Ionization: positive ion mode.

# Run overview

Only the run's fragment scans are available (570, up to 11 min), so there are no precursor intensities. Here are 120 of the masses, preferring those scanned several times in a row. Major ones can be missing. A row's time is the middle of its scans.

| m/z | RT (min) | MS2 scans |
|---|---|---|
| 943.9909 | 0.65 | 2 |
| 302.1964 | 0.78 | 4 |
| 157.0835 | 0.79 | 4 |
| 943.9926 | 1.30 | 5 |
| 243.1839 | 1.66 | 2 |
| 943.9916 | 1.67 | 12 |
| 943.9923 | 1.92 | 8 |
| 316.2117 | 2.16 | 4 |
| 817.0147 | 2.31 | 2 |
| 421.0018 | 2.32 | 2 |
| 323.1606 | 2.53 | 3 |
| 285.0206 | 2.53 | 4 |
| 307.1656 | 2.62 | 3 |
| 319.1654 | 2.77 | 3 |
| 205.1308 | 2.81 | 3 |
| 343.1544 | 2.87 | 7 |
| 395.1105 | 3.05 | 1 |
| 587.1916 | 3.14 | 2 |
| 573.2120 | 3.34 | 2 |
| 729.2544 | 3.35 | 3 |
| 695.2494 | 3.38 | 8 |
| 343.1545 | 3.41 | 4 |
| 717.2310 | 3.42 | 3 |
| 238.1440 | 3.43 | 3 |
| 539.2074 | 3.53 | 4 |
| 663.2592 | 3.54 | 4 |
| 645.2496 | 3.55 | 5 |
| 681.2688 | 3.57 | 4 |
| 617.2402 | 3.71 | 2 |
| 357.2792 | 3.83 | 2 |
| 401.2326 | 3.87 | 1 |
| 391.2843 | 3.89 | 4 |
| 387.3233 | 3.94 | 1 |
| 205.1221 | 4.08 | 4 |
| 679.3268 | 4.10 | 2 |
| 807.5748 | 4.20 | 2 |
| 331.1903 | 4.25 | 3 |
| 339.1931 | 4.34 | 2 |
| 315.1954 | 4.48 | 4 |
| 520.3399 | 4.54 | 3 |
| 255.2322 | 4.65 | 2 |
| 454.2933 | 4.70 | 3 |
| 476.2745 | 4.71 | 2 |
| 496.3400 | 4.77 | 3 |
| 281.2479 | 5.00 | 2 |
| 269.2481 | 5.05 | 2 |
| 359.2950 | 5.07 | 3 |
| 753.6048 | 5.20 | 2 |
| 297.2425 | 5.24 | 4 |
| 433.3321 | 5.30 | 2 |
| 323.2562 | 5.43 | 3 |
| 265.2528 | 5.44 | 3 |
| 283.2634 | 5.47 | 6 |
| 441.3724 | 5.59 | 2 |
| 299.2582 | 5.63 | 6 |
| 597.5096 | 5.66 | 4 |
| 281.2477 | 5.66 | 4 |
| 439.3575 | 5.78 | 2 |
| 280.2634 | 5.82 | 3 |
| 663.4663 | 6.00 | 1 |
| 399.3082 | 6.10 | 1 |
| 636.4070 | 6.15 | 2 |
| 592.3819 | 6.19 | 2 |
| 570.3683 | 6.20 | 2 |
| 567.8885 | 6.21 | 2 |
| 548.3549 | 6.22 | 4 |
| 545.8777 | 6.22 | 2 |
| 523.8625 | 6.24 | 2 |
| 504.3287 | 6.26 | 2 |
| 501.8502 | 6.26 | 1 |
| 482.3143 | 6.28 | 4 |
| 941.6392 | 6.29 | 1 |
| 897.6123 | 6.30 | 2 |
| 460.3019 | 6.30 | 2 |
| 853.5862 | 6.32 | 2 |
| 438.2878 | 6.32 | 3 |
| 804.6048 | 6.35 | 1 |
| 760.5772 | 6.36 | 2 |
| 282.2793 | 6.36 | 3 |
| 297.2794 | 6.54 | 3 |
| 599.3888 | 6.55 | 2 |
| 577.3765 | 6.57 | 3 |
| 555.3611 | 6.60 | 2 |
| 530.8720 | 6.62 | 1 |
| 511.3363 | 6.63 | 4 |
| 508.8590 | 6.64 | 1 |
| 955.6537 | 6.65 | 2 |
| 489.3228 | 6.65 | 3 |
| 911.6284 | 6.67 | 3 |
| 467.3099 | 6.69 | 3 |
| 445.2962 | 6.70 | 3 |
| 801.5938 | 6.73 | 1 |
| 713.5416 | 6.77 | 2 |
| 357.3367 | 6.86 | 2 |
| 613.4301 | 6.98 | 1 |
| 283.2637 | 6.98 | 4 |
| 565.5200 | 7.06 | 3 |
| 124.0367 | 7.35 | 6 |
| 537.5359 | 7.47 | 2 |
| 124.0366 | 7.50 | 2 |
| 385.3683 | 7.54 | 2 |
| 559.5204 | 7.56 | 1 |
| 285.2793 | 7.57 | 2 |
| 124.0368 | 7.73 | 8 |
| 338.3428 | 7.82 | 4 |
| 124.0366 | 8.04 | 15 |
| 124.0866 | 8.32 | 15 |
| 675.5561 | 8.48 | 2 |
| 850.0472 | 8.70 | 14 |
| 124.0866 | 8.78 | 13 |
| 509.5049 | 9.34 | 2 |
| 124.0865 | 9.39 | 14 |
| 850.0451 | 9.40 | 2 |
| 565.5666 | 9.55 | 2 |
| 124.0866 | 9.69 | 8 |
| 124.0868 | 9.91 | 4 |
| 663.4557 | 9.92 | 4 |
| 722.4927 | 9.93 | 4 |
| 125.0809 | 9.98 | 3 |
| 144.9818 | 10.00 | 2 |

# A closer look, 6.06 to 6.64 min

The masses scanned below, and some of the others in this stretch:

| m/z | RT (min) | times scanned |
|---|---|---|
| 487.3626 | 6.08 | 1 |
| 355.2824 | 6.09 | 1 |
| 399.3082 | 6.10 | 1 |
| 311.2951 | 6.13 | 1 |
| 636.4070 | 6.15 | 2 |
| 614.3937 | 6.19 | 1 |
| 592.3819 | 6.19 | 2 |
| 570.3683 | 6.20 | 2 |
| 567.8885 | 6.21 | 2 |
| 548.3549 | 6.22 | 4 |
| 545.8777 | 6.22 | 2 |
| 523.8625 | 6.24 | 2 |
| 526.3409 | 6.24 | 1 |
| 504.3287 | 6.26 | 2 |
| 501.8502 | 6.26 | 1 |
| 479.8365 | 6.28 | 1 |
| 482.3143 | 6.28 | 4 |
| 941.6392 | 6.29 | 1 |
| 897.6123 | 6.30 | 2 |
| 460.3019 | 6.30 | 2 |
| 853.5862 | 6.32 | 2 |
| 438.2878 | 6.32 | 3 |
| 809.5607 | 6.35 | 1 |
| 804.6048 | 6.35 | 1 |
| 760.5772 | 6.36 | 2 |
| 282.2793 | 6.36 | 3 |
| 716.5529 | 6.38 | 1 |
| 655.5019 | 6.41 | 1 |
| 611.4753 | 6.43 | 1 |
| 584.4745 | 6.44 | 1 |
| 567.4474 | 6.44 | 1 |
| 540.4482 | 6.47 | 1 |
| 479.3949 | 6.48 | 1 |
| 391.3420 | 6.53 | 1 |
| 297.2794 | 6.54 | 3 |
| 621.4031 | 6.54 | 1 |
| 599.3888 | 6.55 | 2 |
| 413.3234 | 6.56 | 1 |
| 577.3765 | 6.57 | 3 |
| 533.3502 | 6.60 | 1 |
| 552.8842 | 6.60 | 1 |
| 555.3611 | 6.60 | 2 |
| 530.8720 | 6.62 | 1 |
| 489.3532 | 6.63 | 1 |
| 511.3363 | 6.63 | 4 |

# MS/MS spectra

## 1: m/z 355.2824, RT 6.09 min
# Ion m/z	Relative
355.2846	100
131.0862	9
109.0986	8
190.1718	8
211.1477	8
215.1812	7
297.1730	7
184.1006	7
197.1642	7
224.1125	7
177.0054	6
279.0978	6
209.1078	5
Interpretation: Best ion formula, uncertain: C21H39O4+. A better scan would help confirm this.

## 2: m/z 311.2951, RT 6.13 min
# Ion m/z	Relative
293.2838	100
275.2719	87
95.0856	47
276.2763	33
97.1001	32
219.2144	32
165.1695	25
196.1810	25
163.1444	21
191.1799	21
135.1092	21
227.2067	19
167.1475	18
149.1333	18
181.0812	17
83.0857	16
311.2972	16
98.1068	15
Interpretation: The ion is C20H39O2+.
Peak assignments: m/z 83.0857 C6H11+; m/z 95.0856 C7H11+; m/z 97.1001 C7H13+; m/z 149.1333 C11H17+; m/z 275.2719 C20H35+; m/z 293.2838 C20H37O+; m/z 311.2972 C20H39O2+ (precursor)

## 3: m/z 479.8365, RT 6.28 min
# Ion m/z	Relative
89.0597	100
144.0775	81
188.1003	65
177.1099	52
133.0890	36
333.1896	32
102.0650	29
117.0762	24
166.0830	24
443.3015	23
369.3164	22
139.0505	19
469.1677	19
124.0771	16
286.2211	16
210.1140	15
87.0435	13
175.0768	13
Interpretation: Small ions: 102.0650 C3H8N3O+, 89.0597 C4H9O2+, 87.0435 C4H7O2+. Commonly read as 89.0597 (polyethylene glycol unit), though other structures fit. Formula: undetermined. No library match.

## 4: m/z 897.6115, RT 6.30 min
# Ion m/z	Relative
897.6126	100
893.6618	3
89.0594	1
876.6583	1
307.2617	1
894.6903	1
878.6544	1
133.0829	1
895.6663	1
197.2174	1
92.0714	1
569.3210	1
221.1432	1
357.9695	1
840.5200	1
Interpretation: Small ions: 92.0714 C3H10NO2+, 89.0594 C4H9O2+. Commonly read as 89.0594 (polyethylene glycol unit), though other structures fit. Formula: undetermined. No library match.

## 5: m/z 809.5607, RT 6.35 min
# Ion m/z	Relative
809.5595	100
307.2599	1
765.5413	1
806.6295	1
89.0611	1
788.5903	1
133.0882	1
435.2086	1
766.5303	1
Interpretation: Best ion formula, uncertain: C40H82NaO14+. This ion alone may not settle the call.

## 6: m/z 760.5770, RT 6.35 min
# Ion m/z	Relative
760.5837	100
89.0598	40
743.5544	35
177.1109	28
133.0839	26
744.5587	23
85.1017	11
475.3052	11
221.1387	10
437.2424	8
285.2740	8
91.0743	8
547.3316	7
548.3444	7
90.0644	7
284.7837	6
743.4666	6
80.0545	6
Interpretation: Small ions: 91.0743 C4H11O2+, 89.0598 C4H9O2+, 85.1017 C6H13+. Commonly read as 89.0598 (polyethylene glycol unit), though other structures fit. Formula: undetermined. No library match.

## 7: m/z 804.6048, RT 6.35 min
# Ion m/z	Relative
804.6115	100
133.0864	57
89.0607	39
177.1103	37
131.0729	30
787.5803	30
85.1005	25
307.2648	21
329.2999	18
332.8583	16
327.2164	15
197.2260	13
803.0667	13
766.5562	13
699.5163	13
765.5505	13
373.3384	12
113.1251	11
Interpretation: Losses from the precursor: NH3 to 787.5803. Small ions: 133.0864 C6H13O3+, 89.0607 C4H9O2+, 85.1005 C6H13+. Commonly read as 133.0864 (polyethylene glycol unit), 89.0607 (polyethylene glycol unit), though other structures fit. Formula: undetermined. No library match.

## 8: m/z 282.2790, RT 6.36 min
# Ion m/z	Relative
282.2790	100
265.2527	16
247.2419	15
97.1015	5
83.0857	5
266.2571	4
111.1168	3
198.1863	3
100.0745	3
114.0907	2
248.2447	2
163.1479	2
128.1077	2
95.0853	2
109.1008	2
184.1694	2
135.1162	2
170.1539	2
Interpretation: Tentatively the lipid FA 18:1 amide (C18H35NO, [M+H]+).
Peak assignments: m/z 83.0857 C6H11+; m/z 95.0853 C7H11+; m/z 97.1015 C7H13+; m/z 100.0745 C5H10NO+; m/z 109.1008 C8H13+; m/z 111.1168 C8H15+; m/z 114.0907 C6H12NO+; m/z 128.1077 C7H14NO+; m/z 135.1162 C10H15+; m/z 170.1539 C10H20NO+; m/z 184.1694 C11H22NO+; m/z 198.1863 C12H24NO+; m/z 247.2419 C18H31+; m/z 265.2527 C18H33O+; m/z 282.2790 C18H36NO+ (precursor)

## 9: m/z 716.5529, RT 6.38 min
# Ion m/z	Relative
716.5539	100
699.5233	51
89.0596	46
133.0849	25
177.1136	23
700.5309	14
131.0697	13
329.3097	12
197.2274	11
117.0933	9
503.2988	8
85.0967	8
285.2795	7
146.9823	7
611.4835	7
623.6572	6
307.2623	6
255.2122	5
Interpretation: Best ion formula, uncertain: C36H78NO12+.
Peak assignments: m/z 89.0596 C4H9O2+; m/z 131.0697 C6H11O3+; m/z 133.0849 C6H13O3+; m/z 177.1136 C11H15NO+•; m/z 197.2274 C14H29+; m/z 285.2795 C18H37O2+; m/z 307.2623 C20H35O2+; m/z 699.5233 C36H75O12+; m/z 716.5539 C36H78NO12+ (precursor)

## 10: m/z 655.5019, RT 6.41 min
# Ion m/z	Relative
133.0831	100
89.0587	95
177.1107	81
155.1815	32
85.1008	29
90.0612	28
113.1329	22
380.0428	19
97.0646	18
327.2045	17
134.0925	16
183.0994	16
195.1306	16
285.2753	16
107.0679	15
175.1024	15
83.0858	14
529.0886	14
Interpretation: Best ion formula, uncertain: C34H71O11+.

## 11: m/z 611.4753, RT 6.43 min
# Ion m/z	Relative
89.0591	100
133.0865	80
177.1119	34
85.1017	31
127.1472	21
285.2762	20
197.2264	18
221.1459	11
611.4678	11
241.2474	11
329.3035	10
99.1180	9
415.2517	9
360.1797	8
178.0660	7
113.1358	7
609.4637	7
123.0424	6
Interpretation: Tentatively CCCCCCCCCCCCCCOCCOCCOCCOCCOCCOCCOCCOCCOCCO or a related isomer (C32H66O10, [M+H]+).
Peak assignments: m/z 85.1017 C6H13+; m/z 89.0591 C4H9O2+; m/z 127.1472 C9H19+; m/z 133.0865 C6H13O3+; m/z 177.1119 C8H17O4+; m/z 197.2264 C14H29+; m/z 329.3035 C20H41O3+; m/z 415.2517 C18H39O10+; m/z 611.4678 C32H67O10+ (precursor)

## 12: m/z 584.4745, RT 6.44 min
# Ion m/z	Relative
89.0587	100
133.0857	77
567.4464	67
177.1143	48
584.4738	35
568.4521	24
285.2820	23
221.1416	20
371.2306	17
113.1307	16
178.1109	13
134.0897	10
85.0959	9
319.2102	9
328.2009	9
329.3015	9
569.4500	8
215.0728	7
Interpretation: The ion is C30H66NO9+.
Peak assignments: m/z 89.0587 C4H9O2+; m/z 133.0857 C6H13O3+; m/z 177.1143 C11H15NO+•; m/z 221.1416 C13H19NO2+•; m/z 319.2102 C16H31O6+; m/z 567.4464 C30H63O9+; m/z 584.4738 C30H66NO9+ (precursor)

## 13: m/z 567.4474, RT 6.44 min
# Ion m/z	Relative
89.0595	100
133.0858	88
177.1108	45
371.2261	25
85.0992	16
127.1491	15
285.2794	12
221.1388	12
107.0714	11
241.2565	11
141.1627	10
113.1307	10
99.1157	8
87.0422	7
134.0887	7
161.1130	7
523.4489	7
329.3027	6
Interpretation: Likely formula C30H62O9 ([M+H]+, ion C30H63O9+).
Candidates for C30H62O9 [M+H]+, with the chance of each: CCCCCCCCCCCCCCOCCOCCOCCOCCOCCOCCOCCOCCO, p=0.49; none of these, p=0.51
Peak assignments: m/z 89.0595 C4H9O2+; m/z 99.1157 C7H15+; m/z 133.0858 C6H13O3+; m/z 141.1627 C10H21+; m/z 177.1108 C8H17O4+; m/z 221.1388 C10H21O5+; m/z 285.2794 C18H37O2+; m/z 329.3027 C20H41O3+; m/z 371.2261 C16H35O9+

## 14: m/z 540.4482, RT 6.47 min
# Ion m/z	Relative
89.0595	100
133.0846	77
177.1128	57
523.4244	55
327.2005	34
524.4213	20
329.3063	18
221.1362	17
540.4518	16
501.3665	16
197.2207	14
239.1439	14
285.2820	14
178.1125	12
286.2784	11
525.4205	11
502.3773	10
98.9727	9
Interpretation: Likely formula C28H58O8 ([M+NH4]+, ion C28H62NO8+).

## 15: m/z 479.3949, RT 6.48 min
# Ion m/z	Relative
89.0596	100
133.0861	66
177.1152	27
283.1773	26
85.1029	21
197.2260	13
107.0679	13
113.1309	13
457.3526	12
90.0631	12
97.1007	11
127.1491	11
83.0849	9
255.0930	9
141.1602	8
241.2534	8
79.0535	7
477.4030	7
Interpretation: Likely formula C26H54O7 ([M+H]+, ion C26H55O7+). A better scan would help confirm this.
Candidates for C26H54O7 [M+H]+, with the chance of each: 3,6,9,12,15,18-Hexaoxadotriacontan-1-ol, CCCCCCCCCCCCCCOCCOCCOCCOCCOCCOCCO, p=0.31; CCCCCCCCCCCCCCOCOCCCOCCOCCOCCOCCO, p=0.06; CCCCCCCCCCOCCOCCOCCOCCOCCOCCCCCCO, p=0.05; CCCCCCCCOCCOCCOCCOCCOCCOCCOCCCCCC, p=0.03; CCCCCCCCCCOCCOCCOCCOCCOCCOCCOCCCC, p=0.03; none of these, p=0.52
Peak assignments: m/z 79.0535 C6H7+; m/z 83.0849 C6H11+; m/z 97.1007 C7H13+; m/z 197.2260 C14H29+; m/z 241.2534 C16H33O+

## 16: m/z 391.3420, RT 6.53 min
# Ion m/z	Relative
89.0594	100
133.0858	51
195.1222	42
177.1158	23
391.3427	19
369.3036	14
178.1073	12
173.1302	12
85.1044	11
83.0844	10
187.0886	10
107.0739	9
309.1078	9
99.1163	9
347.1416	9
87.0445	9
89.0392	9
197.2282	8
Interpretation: Likely formula C22H46O5 ([M+H]+, ion C22H47O5+). Likely class: Organooxygen compounds. A better scan would help confirm this.
Candidates for C22H46O5 [M+H]+, with the chance of each: 2-[2-[2-(2-tetradecoxyethoxy)ethoxy]ethoxy]ethanol, CCCCCCCCCCCCCCOCCOCCOCCOCCO, p=0.43; none of these, p=0.57
Peak assignments: m/z 83.0844 C6H11+; m/z 87.0445 C4H7O2+; m/z 89.0392 C7H5+; m/z 99.1163 C7H15+; m/z 195.1222 C8H19O5+; m/z 391.3427 C22H47O5+ (precursor)

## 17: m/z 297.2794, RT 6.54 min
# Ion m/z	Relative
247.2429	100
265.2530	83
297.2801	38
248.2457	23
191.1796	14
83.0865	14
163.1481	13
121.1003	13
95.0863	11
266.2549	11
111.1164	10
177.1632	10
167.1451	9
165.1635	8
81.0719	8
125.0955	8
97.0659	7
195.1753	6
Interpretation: Likely formula C19H36O2 ([M+H]+, ion C19H37O2+). Likely class: Fatty Acyls.
Peak assignments: m/z 83.0865 C6H11+; m/z 95.0863 C7H11+; m/z 111.1164 C8H15+; m/z 121.1003 C9H13+; m/z 125.0955 C8H13O+; m/z 163.1481 C12H19+; m/z 165.1635 C12H21+; m/z 195.1753 C13H23O+; m/z 247.2429 C18H31+; m/z 265.2530 C18H33O+; m/z 297.2801 C19H37O2+ (precursor)

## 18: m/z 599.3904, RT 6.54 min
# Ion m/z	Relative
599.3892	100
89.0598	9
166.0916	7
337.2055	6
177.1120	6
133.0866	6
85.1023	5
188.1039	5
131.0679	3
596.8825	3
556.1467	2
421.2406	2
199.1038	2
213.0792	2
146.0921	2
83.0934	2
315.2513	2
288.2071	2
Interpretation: Small ions: 133.0866 C6H13O3+, 89.0598 C4H9O2+. Commonly read as 133.0866 (polyethylene glycol unit), 89.0598 (polyethylene glycol unit), though other structures fit. Formula: undetermined. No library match.

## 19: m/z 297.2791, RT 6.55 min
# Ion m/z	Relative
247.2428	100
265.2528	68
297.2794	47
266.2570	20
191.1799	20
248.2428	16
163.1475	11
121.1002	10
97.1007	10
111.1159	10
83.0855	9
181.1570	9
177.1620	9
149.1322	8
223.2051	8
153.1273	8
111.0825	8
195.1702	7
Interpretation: Probably FA 18:1 methyl ester, C19H36O2, as [M+H]+.
Peak assignments: m/z 83.0855 C6H11+; m/z 97.1007 C7H13+; m/z 111.1159 C8H15+; m/z 121.1002 C9H13+; m/z 149.1322 C11H17+; m/z 153.1273 C10H17O+; m/z 163.1475 C12H19+; m/z 223.2051 C15H27O+; m/z 247.2428 C18H31+; m/z 265.2528 C18H33O+; m/z 297.2794 C19H37O2+ (precursor)

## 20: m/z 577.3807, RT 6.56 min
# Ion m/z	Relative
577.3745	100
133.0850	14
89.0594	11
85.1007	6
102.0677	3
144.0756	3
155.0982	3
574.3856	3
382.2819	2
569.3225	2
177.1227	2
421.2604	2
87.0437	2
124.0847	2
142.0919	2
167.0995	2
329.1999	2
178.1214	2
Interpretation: Small ions: 144.0756 C5H10N3O2+, 89.0594 C4H9O2+, 87.0437 C4H7O2+, 85.1007 C6H13+. Commonly read as 89.0594 (polyethylene glycol unit), though other structures fit. Formula: undetermined. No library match.

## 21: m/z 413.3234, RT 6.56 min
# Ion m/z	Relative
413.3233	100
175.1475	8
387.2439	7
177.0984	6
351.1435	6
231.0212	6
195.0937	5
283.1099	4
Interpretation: Comes out with scan 16, and together they fit one molecule, C22H46O5, as [M+H]+ there and [M+Na]+ here. So this ion is probably C22H46NaO5+.

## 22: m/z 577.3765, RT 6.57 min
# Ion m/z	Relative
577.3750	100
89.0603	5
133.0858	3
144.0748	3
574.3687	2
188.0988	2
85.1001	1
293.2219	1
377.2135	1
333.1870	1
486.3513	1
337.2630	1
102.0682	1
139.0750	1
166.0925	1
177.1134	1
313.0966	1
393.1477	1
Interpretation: Small ions: 89.0603 C4H9O2+, 85.1001 C6H13+. Commonly read as 89.0603 (polyethylene glycol unit), though other structures fit. Formula: undetermined. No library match.

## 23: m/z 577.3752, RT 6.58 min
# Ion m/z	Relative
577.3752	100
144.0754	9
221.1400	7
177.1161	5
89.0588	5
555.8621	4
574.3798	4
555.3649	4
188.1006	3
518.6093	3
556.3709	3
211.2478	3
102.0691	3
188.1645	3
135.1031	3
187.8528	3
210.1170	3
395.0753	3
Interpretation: Small ions: 144.0754 C5H10N3O2+, 89.0588 C4H9O2+. Commonly read as 89.0588 (polyethylene glycol unit), though other structures fit. Formula: undetermined. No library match.

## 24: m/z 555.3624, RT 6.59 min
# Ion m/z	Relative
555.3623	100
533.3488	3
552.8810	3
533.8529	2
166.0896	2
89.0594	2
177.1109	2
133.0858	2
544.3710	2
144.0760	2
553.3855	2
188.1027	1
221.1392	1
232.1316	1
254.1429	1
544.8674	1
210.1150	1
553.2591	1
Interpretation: Small ions: 144.0760 C5H10N3O2+, 89.0594 C4H9O2+. Commonly read as 89.0594 (polyethylene glycol unit), though other structures fit. Formula: undetermined. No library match.

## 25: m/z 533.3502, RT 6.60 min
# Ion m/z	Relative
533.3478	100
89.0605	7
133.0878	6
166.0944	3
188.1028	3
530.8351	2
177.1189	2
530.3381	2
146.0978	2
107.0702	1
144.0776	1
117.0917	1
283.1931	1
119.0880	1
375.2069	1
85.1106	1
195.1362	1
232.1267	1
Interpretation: Small ions: 117.0917 C6H13O2+, 107.0702 C4H11O3+, 89.0605 C4H9O2+. Commonly read as 89.0605 (polyethylene glycol unit), though other structures fit. Formula: undetermined. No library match.

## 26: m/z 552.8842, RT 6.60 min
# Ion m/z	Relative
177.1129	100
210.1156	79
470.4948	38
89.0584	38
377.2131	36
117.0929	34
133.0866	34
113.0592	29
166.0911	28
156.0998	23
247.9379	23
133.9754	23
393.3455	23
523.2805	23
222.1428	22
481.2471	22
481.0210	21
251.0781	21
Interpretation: Small ions: 133.0866 C6H13O3+. Commonly read as 133.0866 (polyethylene glycol unit), though other structures fit. Formula: undetermined. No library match.

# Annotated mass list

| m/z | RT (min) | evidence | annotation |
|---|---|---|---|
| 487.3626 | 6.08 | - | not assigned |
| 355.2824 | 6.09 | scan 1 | tentatively C21H39O4+ |
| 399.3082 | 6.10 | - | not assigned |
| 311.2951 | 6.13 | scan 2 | C20H39O2+ |
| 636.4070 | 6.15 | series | likely a PEG-type polymer or detergent, one of a series with steps of C2H4O |
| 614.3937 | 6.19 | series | likely a PEG-type polymer or detergent, one of a series with steps of C2H4O |
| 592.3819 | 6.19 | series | likely a PEG-type polymer or detergent, one of a series with steps of C2H4O |
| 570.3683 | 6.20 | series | likely a PEG-type polymer or detergent, one of a series with steps of C2H4O |
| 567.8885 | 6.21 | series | likely a PEG-type polymer or detergent, one of a series with steps of C2H4O |
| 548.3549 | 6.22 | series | likely a PEG-type polymer or detergent, one of a series with steps of C2H4O |
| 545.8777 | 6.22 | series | likely a PEG-type polymer or detergent, one of a series with steps of C2H4O |
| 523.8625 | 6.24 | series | likely a PEG-type polymer or detergent, one of a series with steps of C2H4O |
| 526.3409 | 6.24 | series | likely a PEG-type polymer or detergent, one of a series with steps of C2H4O |
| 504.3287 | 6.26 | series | likely a PEG-type polymer or detergent, one of a series with steps of C2H4O |
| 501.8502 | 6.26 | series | likely a PEG-type polymer or detergent, one of a series with steps of C2H4O |
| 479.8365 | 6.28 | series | likely a PEG-type polymer or detergent, one of a series with steps of C2H4O |
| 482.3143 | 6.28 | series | likely a PEG-type polymer or detergent, one of a series with steps of C2H4O |
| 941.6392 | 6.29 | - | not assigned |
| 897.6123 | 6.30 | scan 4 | not assigned |
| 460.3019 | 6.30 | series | likely a PEG-type polymer or detergent, one of a series with steps of C2H4O |
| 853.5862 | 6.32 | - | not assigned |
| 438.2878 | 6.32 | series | likely a PEG-type polymer or detergent, one of a series with steps of C2H4O |
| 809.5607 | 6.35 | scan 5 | tentatively C40H82NaO14+ |
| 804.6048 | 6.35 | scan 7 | not assigned |
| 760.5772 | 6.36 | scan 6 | not assigned |
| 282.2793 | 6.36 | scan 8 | tentatively FA 18:1 amide, C18H35NO [M+H]+, usually a lab contaminant |
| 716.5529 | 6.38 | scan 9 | tentatively C36H78NO12+ |
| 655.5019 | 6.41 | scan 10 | tentatively C34H71O11+ |
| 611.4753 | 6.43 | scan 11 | tentatively CCCCCCCCCCCCCCOCCOCCOCCOCCOCCOCCOCCOCCOCCO or an isomer, C32H66O10 [M+H]+, usually a lab contaminant |
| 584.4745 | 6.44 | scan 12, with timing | probably [M+NH4]+ of the molecule that gives 567.4474 (C30H62O9) |
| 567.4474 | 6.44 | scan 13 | probably C30H62O9 [M+H]+ |
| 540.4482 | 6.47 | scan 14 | probably C28H58O8 [M+NH4]+ |
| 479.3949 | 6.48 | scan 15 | probably C26H54O7 [M+H]+ |
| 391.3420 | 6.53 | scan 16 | probably C22H46O5 [M+H]+ |
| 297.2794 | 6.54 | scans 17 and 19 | likely FA 18:1 methyl ester, C19H36O2 [M+H]+ |
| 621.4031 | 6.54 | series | likely a PEG-type polymer or detergent, one of a series with steps of C2H4O |
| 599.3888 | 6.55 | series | likely a PEG-type polymer or detergent, one of a series with steps of C2H4O |
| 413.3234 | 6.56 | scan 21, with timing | probably [M+Na]+ of the molecule that gives 391.3420 (C22H46O5) |
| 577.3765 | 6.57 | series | likely a PEG-type polymer or detergent, one of a series with steps of C2H4O |
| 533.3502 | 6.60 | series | likely a PEG-type polymer or detergent, one of a series with steps of C2H4O |
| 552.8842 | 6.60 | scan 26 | not assigned |
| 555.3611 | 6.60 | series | likely a PEG-type polymer or detergent, one of a series with steps of C2H4O |
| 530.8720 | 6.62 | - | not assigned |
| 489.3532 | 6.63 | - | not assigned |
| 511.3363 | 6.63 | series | likely a PEG-type polymer or detergent, one of a series with steps of C2H4O |

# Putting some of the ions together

- At 6.44 min, 2 masses probably come from one molecule, C30H62O9: 567.4474 [M+H]+ and 584.4745 [M+NH4]+.
- At 6.53 min, 2 masses probably come from one molecule, C22H46O5: 391.3420 [M+H]+ and 413.3234 [M+Na]+.